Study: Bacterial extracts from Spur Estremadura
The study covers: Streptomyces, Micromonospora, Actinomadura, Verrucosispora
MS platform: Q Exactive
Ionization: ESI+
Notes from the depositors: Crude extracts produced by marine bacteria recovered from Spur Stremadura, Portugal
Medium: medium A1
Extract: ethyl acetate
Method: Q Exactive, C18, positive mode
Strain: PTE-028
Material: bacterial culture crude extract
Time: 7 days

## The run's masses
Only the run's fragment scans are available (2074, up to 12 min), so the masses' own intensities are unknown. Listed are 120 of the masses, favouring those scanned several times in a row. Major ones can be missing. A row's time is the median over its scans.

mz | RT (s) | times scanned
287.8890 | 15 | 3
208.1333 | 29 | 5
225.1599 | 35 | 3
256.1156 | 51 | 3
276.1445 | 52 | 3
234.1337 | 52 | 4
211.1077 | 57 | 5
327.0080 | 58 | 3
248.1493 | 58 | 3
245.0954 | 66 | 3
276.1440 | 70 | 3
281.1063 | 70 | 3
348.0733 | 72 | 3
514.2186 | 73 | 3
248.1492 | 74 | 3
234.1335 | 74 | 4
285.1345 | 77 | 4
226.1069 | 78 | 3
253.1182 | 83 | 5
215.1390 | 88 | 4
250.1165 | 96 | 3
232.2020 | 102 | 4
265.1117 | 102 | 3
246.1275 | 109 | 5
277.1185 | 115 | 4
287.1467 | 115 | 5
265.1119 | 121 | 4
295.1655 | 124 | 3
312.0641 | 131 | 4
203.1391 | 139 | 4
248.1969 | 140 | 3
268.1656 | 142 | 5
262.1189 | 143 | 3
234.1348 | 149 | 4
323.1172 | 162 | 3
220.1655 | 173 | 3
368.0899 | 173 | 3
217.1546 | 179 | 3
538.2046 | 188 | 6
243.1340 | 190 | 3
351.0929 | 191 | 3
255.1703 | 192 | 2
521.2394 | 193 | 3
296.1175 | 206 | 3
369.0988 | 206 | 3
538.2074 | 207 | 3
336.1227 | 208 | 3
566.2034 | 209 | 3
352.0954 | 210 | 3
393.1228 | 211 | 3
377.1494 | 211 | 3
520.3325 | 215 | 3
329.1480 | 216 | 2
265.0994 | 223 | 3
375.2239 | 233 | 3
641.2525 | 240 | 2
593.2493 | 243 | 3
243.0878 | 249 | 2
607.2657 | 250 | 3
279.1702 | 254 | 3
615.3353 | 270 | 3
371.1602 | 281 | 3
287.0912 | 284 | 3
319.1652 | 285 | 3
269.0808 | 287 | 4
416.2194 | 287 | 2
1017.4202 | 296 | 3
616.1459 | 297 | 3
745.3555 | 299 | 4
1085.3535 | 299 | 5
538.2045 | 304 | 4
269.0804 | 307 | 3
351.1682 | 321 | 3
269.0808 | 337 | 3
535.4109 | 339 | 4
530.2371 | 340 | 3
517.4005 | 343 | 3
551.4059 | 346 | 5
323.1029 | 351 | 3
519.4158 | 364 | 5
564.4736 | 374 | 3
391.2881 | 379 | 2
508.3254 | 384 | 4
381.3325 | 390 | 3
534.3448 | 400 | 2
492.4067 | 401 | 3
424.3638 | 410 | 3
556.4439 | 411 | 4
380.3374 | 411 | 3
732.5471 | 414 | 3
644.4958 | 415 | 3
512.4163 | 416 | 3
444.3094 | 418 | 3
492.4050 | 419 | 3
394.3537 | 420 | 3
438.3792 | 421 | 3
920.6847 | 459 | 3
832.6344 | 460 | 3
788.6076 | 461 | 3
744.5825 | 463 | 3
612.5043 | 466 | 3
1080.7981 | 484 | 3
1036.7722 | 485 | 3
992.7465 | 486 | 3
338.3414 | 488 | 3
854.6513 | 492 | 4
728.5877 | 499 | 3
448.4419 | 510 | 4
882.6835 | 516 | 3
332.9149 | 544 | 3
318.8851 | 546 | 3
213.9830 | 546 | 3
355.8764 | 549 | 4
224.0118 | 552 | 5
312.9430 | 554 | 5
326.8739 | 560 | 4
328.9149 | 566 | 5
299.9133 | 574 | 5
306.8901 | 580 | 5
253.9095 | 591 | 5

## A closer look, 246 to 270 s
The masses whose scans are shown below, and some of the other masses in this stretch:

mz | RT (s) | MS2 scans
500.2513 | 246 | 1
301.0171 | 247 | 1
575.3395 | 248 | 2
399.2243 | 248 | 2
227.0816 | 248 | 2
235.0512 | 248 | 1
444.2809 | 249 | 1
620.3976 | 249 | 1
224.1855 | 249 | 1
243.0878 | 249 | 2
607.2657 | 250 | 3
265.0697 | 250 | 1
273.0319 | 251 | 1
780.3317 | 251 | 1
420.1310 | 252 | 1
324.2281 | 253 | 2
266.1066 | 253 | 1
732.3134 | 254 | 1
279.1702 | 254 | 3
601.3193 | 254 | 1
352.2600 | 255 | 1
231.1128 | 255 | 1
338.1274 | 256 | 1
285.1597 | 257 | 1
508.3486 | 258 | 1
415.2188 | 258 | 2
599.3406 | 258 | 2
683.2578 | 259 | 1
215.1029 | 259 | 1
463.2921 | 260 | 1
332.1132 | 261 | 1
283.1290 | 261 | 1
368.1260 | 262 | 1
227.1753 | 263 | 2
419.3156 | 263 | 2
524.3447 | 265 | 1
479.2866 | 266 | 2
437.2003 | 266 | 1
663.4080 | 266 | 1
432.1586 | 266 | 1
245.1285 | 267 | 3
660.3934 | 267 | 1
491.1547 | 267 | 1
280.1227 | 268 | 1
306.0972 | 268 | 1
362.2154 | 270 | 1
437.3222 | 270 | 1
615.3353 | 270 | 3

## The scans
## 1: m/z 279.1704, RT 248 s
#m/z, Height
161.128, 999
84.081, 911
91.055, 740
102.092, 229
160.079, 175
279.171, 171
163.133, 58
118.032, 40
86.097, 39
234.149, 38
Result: Ion formula C15H23N2O3+; adduct and structure open. (p = 1.00). Class: Benzene and substituted derivatives.
Peaks: 84.081 C5H10N+; 91.055 C7H7+; 102.092 C5H12NO+; 161.128 C7H17N2O2+; 279.171 C15H23N2O3+ (precursor)

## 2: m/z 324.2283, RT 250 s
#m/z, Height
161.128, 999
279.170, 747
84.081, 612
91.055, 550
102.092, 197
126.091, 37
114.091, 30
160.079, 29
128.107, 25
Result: Best formula C17H29N3O3 as [M+H]+; not identified further.
Peaks: 84.081 C5H10N+; 91.055 C7H7+; 102.092 C5H12NO+; 161.128 C7H17N2O2+; 279.170 C15H23N2O3+ (loss of C2H7N)

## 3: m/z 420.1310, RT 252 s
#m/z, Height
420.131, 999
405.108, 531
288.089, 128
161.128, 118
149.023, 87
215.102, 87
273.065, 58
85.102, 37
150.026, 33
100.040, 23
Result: C16H23N5NaO5S+; most likely C16H23N5O5S as [M+Na]+. No structure assigned. Another ion of the same compound would help confirm this. (p = 0.89).
Peaks: 85.102 C6H13+; 100.040 C4H6NO2+; 149.023 C8H5O3+; 161.128 C7H17N2O2+; 215.102 C9H15N2O4+; 288.089 C11H15N5NaOS+; 405.108 C15H20N5NaO5S+•; 420.131 C16H23N5NaO5S+ (precursor)

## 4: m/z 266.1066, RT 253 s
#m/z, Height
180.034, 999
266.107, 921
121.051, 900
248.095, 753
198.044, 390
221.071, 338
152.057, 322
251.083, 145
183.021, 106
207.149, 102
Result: C11H16N5OS+; most likely C11H15N5OS as [M+H]+. No structure assigned. (p = 0.93). Class: Imidazopyrimidines.
Peaks: 121.051 C5H5N4+; 152.057 C5H6N5O+; 180.034 C6H6N5S+ (loss of C5H10O); 183.021 C5H5N5OS+•; 198.044 C6H8N5OS+ (loss of C5H8); 248.095 C11H14N5S+ (loss of H2O); 251.083 C10H13N5OS+•; 266.107 C11H16N5OS+ (precursor)
Ranked candidates for C11H15N5OS [M+H]+: CC(C)=CCNc1nc(S(C)=O)nc2nc[nH]c12 (in silico), p=0.21; not listed, p=0.79

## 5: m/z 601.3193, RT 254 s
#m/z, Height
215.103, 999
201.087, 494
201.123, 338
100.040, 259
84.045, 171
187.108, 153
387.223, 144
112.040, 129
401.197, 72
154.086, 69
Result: C26H45N6O10+; most likely C26H44N6O10 as [M+H]+. No structure assigned. (p = 0.96).
Peaks: 84.045 C4H6NO+; 100.040 C4H6NO2+; 112.040 C5H6NO2+; 154.086 C8H12NO2+; 187.108 C8H15N2O3+; 201.087 C8H13N2O4+; 201.123 C9H17N2O3+; 215.103 C9H15N2O4+

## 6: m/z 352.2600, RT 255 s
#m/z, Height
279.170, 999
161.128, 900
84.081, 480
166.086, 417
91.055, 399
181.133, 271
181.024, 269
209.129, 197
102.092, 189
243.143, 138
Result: Candidate ion formulas, none certain: C19H34N3O3+ 0.53. If right, neutral C19H33N3O3, [M+H]+. Assuming C19H34N3O3+: fragment formulas: 279.170 C15H23N2O3+, 209.129 C11H17N2O2+, 181.133 C10H17N2O+, 166.086 C9H12NO2+, 161.128 C7H17N2O2+, 102.092 C5H12NO+, 91.055 C7H7+, 84.081 C5H10N+.

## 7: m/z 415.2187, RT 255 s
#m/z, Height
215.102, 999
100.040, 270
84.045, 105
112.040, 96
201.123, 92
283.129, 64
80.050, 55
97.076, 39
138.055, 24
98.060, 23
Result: C18H31N4O7+; most likely C18H30N4O7 as [M+H]+. No structure assigned. (p = 0.89).
Peaks: 80.050 C5H6N+; 84.045 C4H6NO+; 100.040 C4H6NO2+; 112.040 C5H6NO2+; 201.123 C9H17N2O3+; 215.102 C9H15N2O4+; 283.129 C13H19N2O5+

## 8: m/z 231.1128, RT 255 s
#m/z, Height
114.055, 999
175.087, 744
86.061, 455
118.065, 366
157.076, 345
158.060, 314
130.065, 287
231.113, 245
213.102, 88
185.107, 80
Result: Ion formula C13H15N2O2+; adduct and structure open. (p = 1.00). Class: Indoles and derivatives.
Peaks: 86.061 C4H8NO+; 114.055 C5H8NO2+; 118.065 C8H8N+; 130.065 C9H8N+; 157.076 C10H9N2+ (loss of C3H6O2); 158.060 C10H8NO+ (loss of C3H7NO); 175.087 C10H11N2O+ (loss of C3H4O); 185.107 C12H13N2+ (loss of CH2O2); 213.102 C13H13N2O+ (loss of H2O); 231.113 C13H15N2O2+ (precursor)

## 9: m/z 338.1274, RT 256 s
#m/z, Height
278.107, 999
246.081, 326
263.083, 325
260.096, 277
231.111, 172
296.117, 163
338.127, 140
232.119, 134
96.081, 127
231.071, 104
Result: Neutral losses: C2H2O to 296.117, C2H4O2 to 278.107. Fragments with one fitting formula: 96.081 C6H10N+.

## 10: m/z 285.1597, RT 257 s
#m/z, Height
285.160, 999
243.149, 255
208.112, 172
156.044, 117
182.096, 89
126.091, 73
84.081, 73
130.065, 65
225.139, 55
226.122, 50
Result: C17H21N2O2+; most likely C17H20N2O2 as [M+H]+. No structure assigned. (p = 0.98).
Peaks: 84.081 C5H10N+; 126.091 C7H12NO+; 130.065 C9H8N+; 156.044 C10H6NO+; 182.096 C13H12N+; 208.112 C15H14N+ (loss of C2H7NO2); 225.139 C15H17N2+ (loss of C2H4O2); 226.122 C15H16NO+ (loss of C2H5NO); 243.149 C15H19N2O+ (loss of C2H2O); 285.160 C17H21N2O2+ (precursor)

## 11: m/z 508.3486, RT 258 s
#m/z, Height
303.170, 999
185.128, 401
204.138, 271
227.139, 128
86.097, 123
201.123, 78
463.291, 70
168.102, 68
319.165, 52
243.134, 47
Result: Fragments with one fitting formula: 86.097 C5H12N+.

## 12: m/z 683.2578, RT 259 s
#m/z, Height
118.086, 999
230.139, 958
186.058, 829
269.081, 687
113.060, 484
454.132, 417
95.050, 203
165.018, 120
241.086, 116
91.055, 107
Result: Fragments with one fitting formula: 118.086 C5H12NO2+, 113.060 C6H9O2+, 95.050 C6H7O+, 91.055 C7H7+.

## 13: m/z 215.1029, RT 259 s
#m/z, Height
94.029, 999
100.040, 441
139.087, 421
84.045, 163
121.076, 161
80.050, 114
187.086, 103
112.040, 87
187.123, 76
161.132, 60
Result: Best ion formula, uncertain: C9H15N2O4+. (p = 0.80).
Peaks: 80.050 C5H6N+; 84.045 C4H6NO+; 94.029 C5H4NO+; 100.040 C4H6NO2+; 112.040 C5H6NO2+; 121.076 C7H9N2+ (loss of C2H6O4); 139.087 C7H11N2O+ (loss of C2H4O3)

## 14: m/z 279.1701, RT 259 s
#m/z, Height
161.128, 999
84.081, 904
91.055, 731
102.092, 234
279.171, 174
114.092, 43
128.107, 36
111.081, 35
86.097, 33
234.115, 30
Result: [M+H]+ of C15H22N2O3, probably N-(5-acetamidopentyl)-N-hydroxy-2-phenylacetamide, CC(=O)NCCCCCN(O)C(=O)Cc1ccccc1. (p = 0.74).
Peaks: 84.081 C5H10N+; 91.055 C7H7+ benzyl/tropylium; 102.092 C5H12NO+ from *CCCNC(C)=O; 114.092 C6H12NO+ from *CCCCNC(C)=O; 161.128 C7H17N2O2+ from *N(O)CCCCCNC(C)=O; 279.171 C15H23N2O3+ (precursor)
Ranked candidates for C15H22N2O3 [M+H]+: N-(5-acetamidopentyl)-N-hydroxy-2-phenylacetamide, CC(=O)NCCCCCN(O)C(=O)Cc1ccccc1, p=0.74; not listed, p=0.26

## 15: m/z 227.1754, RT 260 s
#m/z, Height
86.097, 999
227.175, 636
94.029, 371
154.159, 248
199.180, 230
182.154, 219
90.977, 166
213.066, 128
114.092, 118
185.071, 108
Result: C12H23N2O2+; most likely C12H22N2O2 as [M+H]+. No structure assigned. (p = 0.75). Class: Carboxylic acids and derivatives.
Peaks: 86.097 C5H12N+; 94.029 C5H4NO+; 114.092 C6H12NO+; 154.159 C10H20N+ (loss of C2H3NO2); 182.154 C11H20NO+ (loss of CH3NO); 199.180 C11H23N2O+ (loss of CO); 227.175 C12H23N2O2+ (precursor)
Ranked candidates for C12H22N2O2 [M+H]+: Cyclo(L-leucyl-leucyl), CC(C)CC1NC(=O)C(CC(C)C)NC1=O, p=0.44; Cyclo-(Leu-Ile), CCC(C)C1N=C(O)C(CC(C)C)N=C1O, p=0.10; cyclo(L-isoleucyl-isoleucyl), CCC(C)C1NC(=O)C(C(C)CC)NC1=O, p=0.06; not listed, p=0.40

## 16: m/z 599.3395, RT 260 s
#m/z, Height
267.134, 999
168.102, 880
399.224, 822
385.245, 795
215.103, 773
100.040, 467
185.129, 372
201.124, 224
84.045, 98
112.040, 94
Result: C27H47N6O9+; most likely C27H46N6O9 as [M+H]+. No structure assigned. (p = 0.96). Class: Macrolactams.
Peaks: 84.045 C4H6NO+; 100.040 C4H6NO2+; 112.040 C5H6NO2+; 168.102 C9H14NO2+; 185.129 C9H17N2O2+; 201.124 C9H17N2O3+; 215.103 C9H15N2O4+; 399.224 C18H31N4O6+

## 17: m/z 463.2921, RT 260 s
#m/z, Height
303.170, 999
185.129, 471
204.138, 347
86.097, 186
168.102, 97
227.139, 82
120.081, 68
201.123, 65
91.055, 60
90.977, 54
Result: C24H39N4O5+; most likely C24H38N4O5 as [M+H]+. No structure assigned. (p = 0.94).
Peaks: 86.097 C5H12N+; 91.055 C7H7+; 120.081 C8H10N+; 168.102 C9H14NO2+; 185.129 C9H17N2O2+; 201.123 C9H17N2O3+; 204.138 C13H18NO+; 227.139 C11H19N2O3+; 303.170 C17H23N2O3+
Ranked candidates for C24H38N4O5 [M+H]+: CC(=O)NCCCCCN(O)C(=O)CCC(=O)NCCCCCNC(=O)Cc1ccccc1 (in silico), p=0.10; CC(=O)N(O)CCCCCNC(=O)CCC(=O)N(O)CCCCc1cccc(CC2CC2)n1, p=0.09; not listed, p=0.81

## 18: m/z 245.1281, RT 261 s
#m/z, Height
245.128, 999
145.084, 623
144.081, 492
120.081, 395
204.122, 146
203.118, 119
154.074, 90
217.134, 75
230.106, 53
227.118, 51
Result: Ion formula C14H17N2O2+; adduct and structure open. (p = 1.00). Class: Carboxylic acids and derivatives.
Peaks: 120.081 C8H10N+; 144.081 C10H10N+; 154.074 C7H10N2O2+•; 203.118 C12H15N2O+ (loss of C2H2O); 217.134 C13H17N2O+ (loss of CO); 227.118 C14H15N2O+ (loss of H2O); 245.128 C14H17N2O2+ (precursor)

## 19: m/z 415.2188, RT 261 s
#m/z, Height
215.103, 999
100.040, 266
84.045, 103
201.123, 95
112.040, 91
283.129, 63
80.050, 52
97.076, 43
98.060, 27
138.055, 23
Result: C18H31N4O7+; most likely C18H30N4O7 as [M+H]+. No structure assigned. (p = 0.89).
Peaks: 80.050 C5H6N+; 84.045 C4H6NO+; 97.076 C5H9N2+; 100.040 C4H6NO2+; 112.040 C5H6NO2+; 201.123 C9H17N2O3+; 215.103 C9H15N2O4+; 283.129 C13H19N2O5+

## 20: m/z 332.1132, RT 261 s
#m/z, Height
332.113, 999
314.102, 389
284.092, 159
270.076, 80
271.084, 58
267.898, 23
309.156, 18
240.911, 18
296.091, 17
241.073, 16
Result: C17H18NO6+; most likely C17H17NO6 as [M+H]+. No structure assigned. (p = 0.93).
Peaks: 270.076 C15H12NO4+ (loss of C2H6O2); 271.084 C15H13NO4+•; 284.092 C16H14NO4+ (loss of CH4O2); 296.091 C17H14NO4+ (loss of 2 H2O); 314.102 C17H16NO5+ (loss of H2O); 332.113 C17H18NO6+ (precursor)

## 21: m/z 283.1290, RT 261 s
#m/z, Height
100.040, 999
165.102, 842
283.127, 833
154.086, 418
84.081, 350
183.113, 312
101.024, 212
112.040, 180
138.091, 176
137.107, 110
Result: Ion formula C13H19N2O5+; adduct and structure open. (p = 0.97).
Peaks: 84.081 C5H10N+; 100.040 C4H6NO2+; 101.024 C4H5O3+; 112.040 C5H6NO2+; 137.107 C8H13N2+; 138.091 C8H12NO+; 154.086 C8H12NO2+; 165.102 C9H13N2O+; 183.113 C9H15N2O2+; 283.127 C13H19N2O5+ (precursor)

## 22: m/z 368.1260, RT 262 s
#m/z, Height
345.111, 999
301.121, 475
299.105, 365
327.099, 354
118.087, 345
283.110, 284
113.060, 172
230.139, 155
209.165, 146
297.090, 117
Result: Fragments with one fitting formula: 118.087 C5H12NO2+, 113.060 C6H9O2+.

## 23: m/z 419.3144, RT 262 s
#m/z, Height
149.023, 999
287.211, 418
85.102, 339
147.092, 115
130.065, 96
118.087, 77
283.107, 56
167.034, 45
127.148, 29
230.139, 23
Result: [M+H]+ of C26H42O4; a weak lead is Diisononyl phthalate, CC(C)CCCCCCOC(=O)c1ccccc1C(=O)OCCCCCCC(C)C or something close to it. (p = 0.58). Class: Benzene and substituted derivatives. A better scan would help confirm this.
Peaks: 85.102 C6H13+; 149.023 C8H5O3+; 167.034 C8H7O4+

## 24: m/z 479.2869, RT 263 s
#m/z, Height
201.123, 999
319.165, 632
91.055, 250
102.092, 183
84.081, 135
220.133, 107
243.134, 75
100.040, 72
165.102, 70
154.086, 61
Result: C24H39N4O6+; most likely C24H38N4O6 as [M+H]+. No structure assigned. (p = 0.99). Class: Benzene and substituted derivatives.
Peaks: 84.081 C5H10N+; 91.055 C7H7+; 100.040 C4H6NO2+; 102.092 C5H12NO+; 154.086 C8H12NO2+; 165.102 C9H13N2O+; 201.123 C9H17N2O3+; 220.133 C13H18NO2+; 243.134 C11H19N2O4+; 319.165 C17H23N2O4+
Ranked candidates for C24H38N4O6 [M+H]+: Terragine D, CC(=O)NCCCCCN(O)C(=O)CCC(=O)NCCCCCN(O)C(=O)Cc1ccccc1, p=0.17; CC(=O)N(O)CCCCCNC(=O)CCC(=O)N(O)CCCCCNC(=O)Cc1ccccc1 (in silico), p=0.05; not listed, p=0.78

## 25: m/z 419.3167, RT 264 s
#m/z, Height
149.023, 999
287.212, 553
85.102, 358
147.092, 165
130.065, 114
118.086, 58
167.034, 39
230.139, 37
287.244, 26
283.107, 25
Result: [M+H]+ of C26H42O4; a weak lead is Diisononyl phthalate, CC(C)CCCCCCOC(=O)c1ccccc1C(=O)OCCCCCCC(C)C or something close to it. (p = 0.57). Class: Benzene and substituted derivatives. A better scan would help confirm this.
Peaks: 85.102 C6H13+; 149.023 C8H5O3+

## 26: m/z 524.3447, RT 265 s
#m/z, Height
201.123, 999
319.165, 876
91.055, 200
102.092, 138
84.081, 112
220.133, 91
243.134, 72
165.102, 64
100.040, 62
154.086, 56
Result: Fragments with one fitting formula: 102.092 C5H12NO+, 100.040 C4H6NO2+, 91.055 C7H7+, 84.081 C5H10N+.

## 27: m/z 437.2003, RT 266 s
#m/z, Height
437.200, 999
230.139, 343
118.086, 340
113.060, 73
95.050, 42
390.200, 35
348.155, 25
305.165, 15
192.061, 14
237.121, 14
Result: Fragments with one fitting formula: 118.086 C5H12NO2+, 113.060 C6H9O2+, 95.050 C6H7O+.

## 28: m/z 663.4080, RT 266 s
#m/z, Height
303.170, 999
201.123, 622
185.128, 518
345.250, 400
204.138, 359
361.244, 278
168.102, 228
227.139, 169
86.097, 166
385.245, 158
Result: C33H55N6O8+; most likely C33H54N6O8 as [M+H]+. No structure assigned. (p = 0.96). Class: Benzene and substituted derivatives.
Peaks: 86.097 C5H12N+; 168.102 C9H14NO2+; 185.128 C9H17N2O2+; 201.123 C9H17N2O3+; 204.138 C13H18NO+; 227.139 C11H19N2O3+; 303.170 C17H23N2O3+; 345.250 C16H33N4O4+; 361.244 C16H33N4O5+; 385.245 C18H33N4O5+
Ranked candidates for C33H54N6O8 [M+H]+: CC(=O)NCCCCCN(O)C(=O)CCC(=O)NCCCCCN(O)C(=O)CCC(=O)NCCCCCNC(=O)Cc1ccccc1 (in silico), p=0.10; not listed, p=0.90

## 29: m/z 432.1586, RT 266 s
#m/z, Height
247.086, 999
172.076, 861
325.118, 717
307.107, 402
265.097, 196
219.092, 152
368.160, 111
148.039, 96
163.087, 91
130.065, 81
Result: Best ion formula, uncertain: C21H26N3O5S+. (p = 0.57).
Peaks: 130.065 C9H8N+; 148.039 C8H6NO2+; 163.087 C9H11N2O+; 172.076 C11H10NO+; 219.092 C15H11N2+; 247.086 C16H11N2O+; 265.097 C16H13N2O2+; 307.107 C18H15N2O3+; 325.118 C18H17N2O4+; 368.160 C20H22N3O4+ (loss of CH4OS)

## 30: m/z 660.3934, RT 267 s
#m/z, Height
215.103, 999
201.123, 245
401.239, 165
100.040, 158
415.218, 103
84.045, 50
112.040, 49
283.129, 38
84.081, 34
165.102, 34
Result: Fragments with one fitting formula: 100.040 C4H6NO2+, 84.045 C4H6NO+.

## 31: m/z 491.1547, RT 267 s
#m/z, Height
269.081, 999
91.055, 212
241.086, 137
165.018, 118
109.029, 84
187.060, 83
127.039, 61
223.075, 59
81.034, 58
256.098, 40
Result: Ion formula C24H27O11+; adduct and structure open. (p = 0.97).
Peaks: 81.034 C5H5O+; 91.055 C7H7+; 109.029 C6H5O2+; 127.039 C6H7O3+; 165.018 C8H5O4+; 187.060 C8H11O5+; 223.075 C15H11O2+; 241.086 C15H13O3+; 269.081 C16H13O4+

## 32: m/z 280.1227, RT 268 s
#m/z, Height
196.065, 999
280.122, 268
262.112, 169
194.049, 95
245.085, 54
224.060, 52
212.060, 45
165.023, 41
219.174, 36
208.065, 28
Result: Best ion formula, uncertain: C12H18N5OS+. (p = 0.67).
Peaks: 165.023 C6H5N4S+; 194.049 C7H8N5S+ (loss of C5H10O); 196.065 C7H10N5S+ (loss of C5H8O); 212.060 C7H10N5OS+ (loss of C5H8); 224.060 C8H10N5OS+ (loss of C4H8); 245.085 C12H13N4S+ (loss of H2O + NH3); 262.112 C12H16N5S+ (loss of H2O); 280.122 C12H18N5OS+ (precursor)
Ranked candidates for C12H17N5OS [M+H]+: CSc1nc(N(C)CC=C(C)CO)c2[nH]cnc2n1 (in silico), p=0.17; not listed, p=0.83

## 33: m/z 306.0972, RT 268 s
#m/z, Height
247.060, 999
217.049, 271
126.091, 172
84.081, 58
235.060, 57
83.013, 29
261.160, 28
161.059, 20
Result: Best ion formula, uncertain: C15H16NO6+. (p = 0.60).
Peaks: 84.081 C5H10N+; 126.091 C7H12NO+; 217.049 C12H9O4+ (loss of C3H7NO2); 235.060 C12H11O5+ (loss of C3H5NO); 247.060 C13H11O5+ (loss of C2H5NO)

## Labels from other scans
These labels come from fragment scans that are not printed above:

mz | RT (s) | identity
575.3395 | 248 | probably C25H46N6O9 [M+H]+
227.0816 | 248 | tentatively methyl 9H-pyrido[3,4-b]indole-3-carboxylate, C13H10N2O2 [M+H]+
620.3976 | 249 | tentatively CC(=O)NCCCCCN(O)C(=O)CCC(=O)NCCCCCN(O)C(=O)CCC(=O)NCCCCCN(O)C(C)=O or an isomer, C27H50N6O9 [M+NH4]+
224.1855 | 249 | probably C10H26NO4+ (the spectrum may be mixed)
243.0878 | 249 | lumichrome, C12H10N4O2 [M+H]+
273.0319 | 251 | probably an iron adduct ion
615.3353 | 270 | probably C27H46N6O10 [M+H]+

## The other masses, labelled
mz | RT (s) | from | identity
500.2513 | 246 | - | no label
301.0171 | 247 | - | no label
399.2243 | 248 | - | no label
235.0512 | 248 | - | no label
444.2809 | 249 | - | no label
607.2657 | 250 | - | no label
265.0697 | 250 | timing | probably [M+Na]+ of the molecule that gives 243.0878 (lumichrome)
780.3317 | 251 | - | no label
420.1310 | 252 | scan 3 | probably C16H23N5O5S [M+Na]+
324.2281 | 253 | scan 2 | probably C17H29N3O3 [M+H]+
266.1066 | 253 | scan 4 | probably C11H15N5OS [M+H]+
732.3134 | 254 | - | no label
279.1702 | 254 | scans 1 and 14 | likely N-(5-acetamidopentyl)-N-hydroxy-2-phenylacetamide, C15H22N2O3 [M+H]+
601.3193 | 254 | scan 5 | probably C26H44N6O10 [M+H]+
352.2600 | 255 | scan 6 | no label
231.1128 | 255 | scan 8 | C13H15N2O2+
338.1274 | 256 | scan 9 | no label
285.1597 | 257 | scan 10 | probably C17H20N2O2 [M+H]+
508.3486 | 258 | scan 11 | no label
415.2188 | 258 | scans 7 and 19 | probably C18H30N4O7 [M+H]+
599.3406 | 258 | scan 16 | probably C27H46N6O9 [M+H]+
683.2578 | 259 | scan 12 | no label
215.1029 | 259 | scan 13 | tentatively C9H15N2O4+
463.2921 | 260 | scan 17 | probably C24H38N4O5 [M+H]+
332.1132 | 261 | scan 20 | probably C17H17NO6 [M+H]+
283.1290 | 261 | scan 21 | C13H19N2O5+
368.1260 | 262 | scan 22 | no label
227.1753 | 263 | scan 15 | probably C12H22N2O2 [M+H]+
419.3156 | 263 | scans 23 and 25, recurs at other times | tentatively Diisononyl phthalate or an isomer, C26H42O4 [M+H]+, usually a lab contaminant (perhaps background, or a peak's tail)
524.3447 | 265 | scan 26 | no label
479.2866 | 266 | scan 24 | probably C24H38N4O6 [M+H]+
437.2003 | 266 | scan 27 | no label
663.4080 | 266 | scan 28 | probably C33H54N6O8 [M+H]+
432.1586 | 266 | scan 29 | tentatively C21H26N3O5S+
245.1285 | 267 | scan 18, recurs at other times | C14H17N2O2+ (perhaps background, or a peak's tail)
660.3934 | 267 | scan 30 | no label
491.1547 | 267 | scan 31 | C24H27O11+
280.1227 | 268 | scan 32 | tentatively C12H18N5OS+
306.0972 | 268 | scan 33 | tentatively C15H16NO6+
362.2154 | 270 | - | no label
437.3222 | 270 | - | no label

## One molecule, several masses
- At 249 s, 2 masses probably come from one molecule, lumichrome (C12H10N4O2): 243.0878 [M+H]+ and 265.0697 [M+Na]+.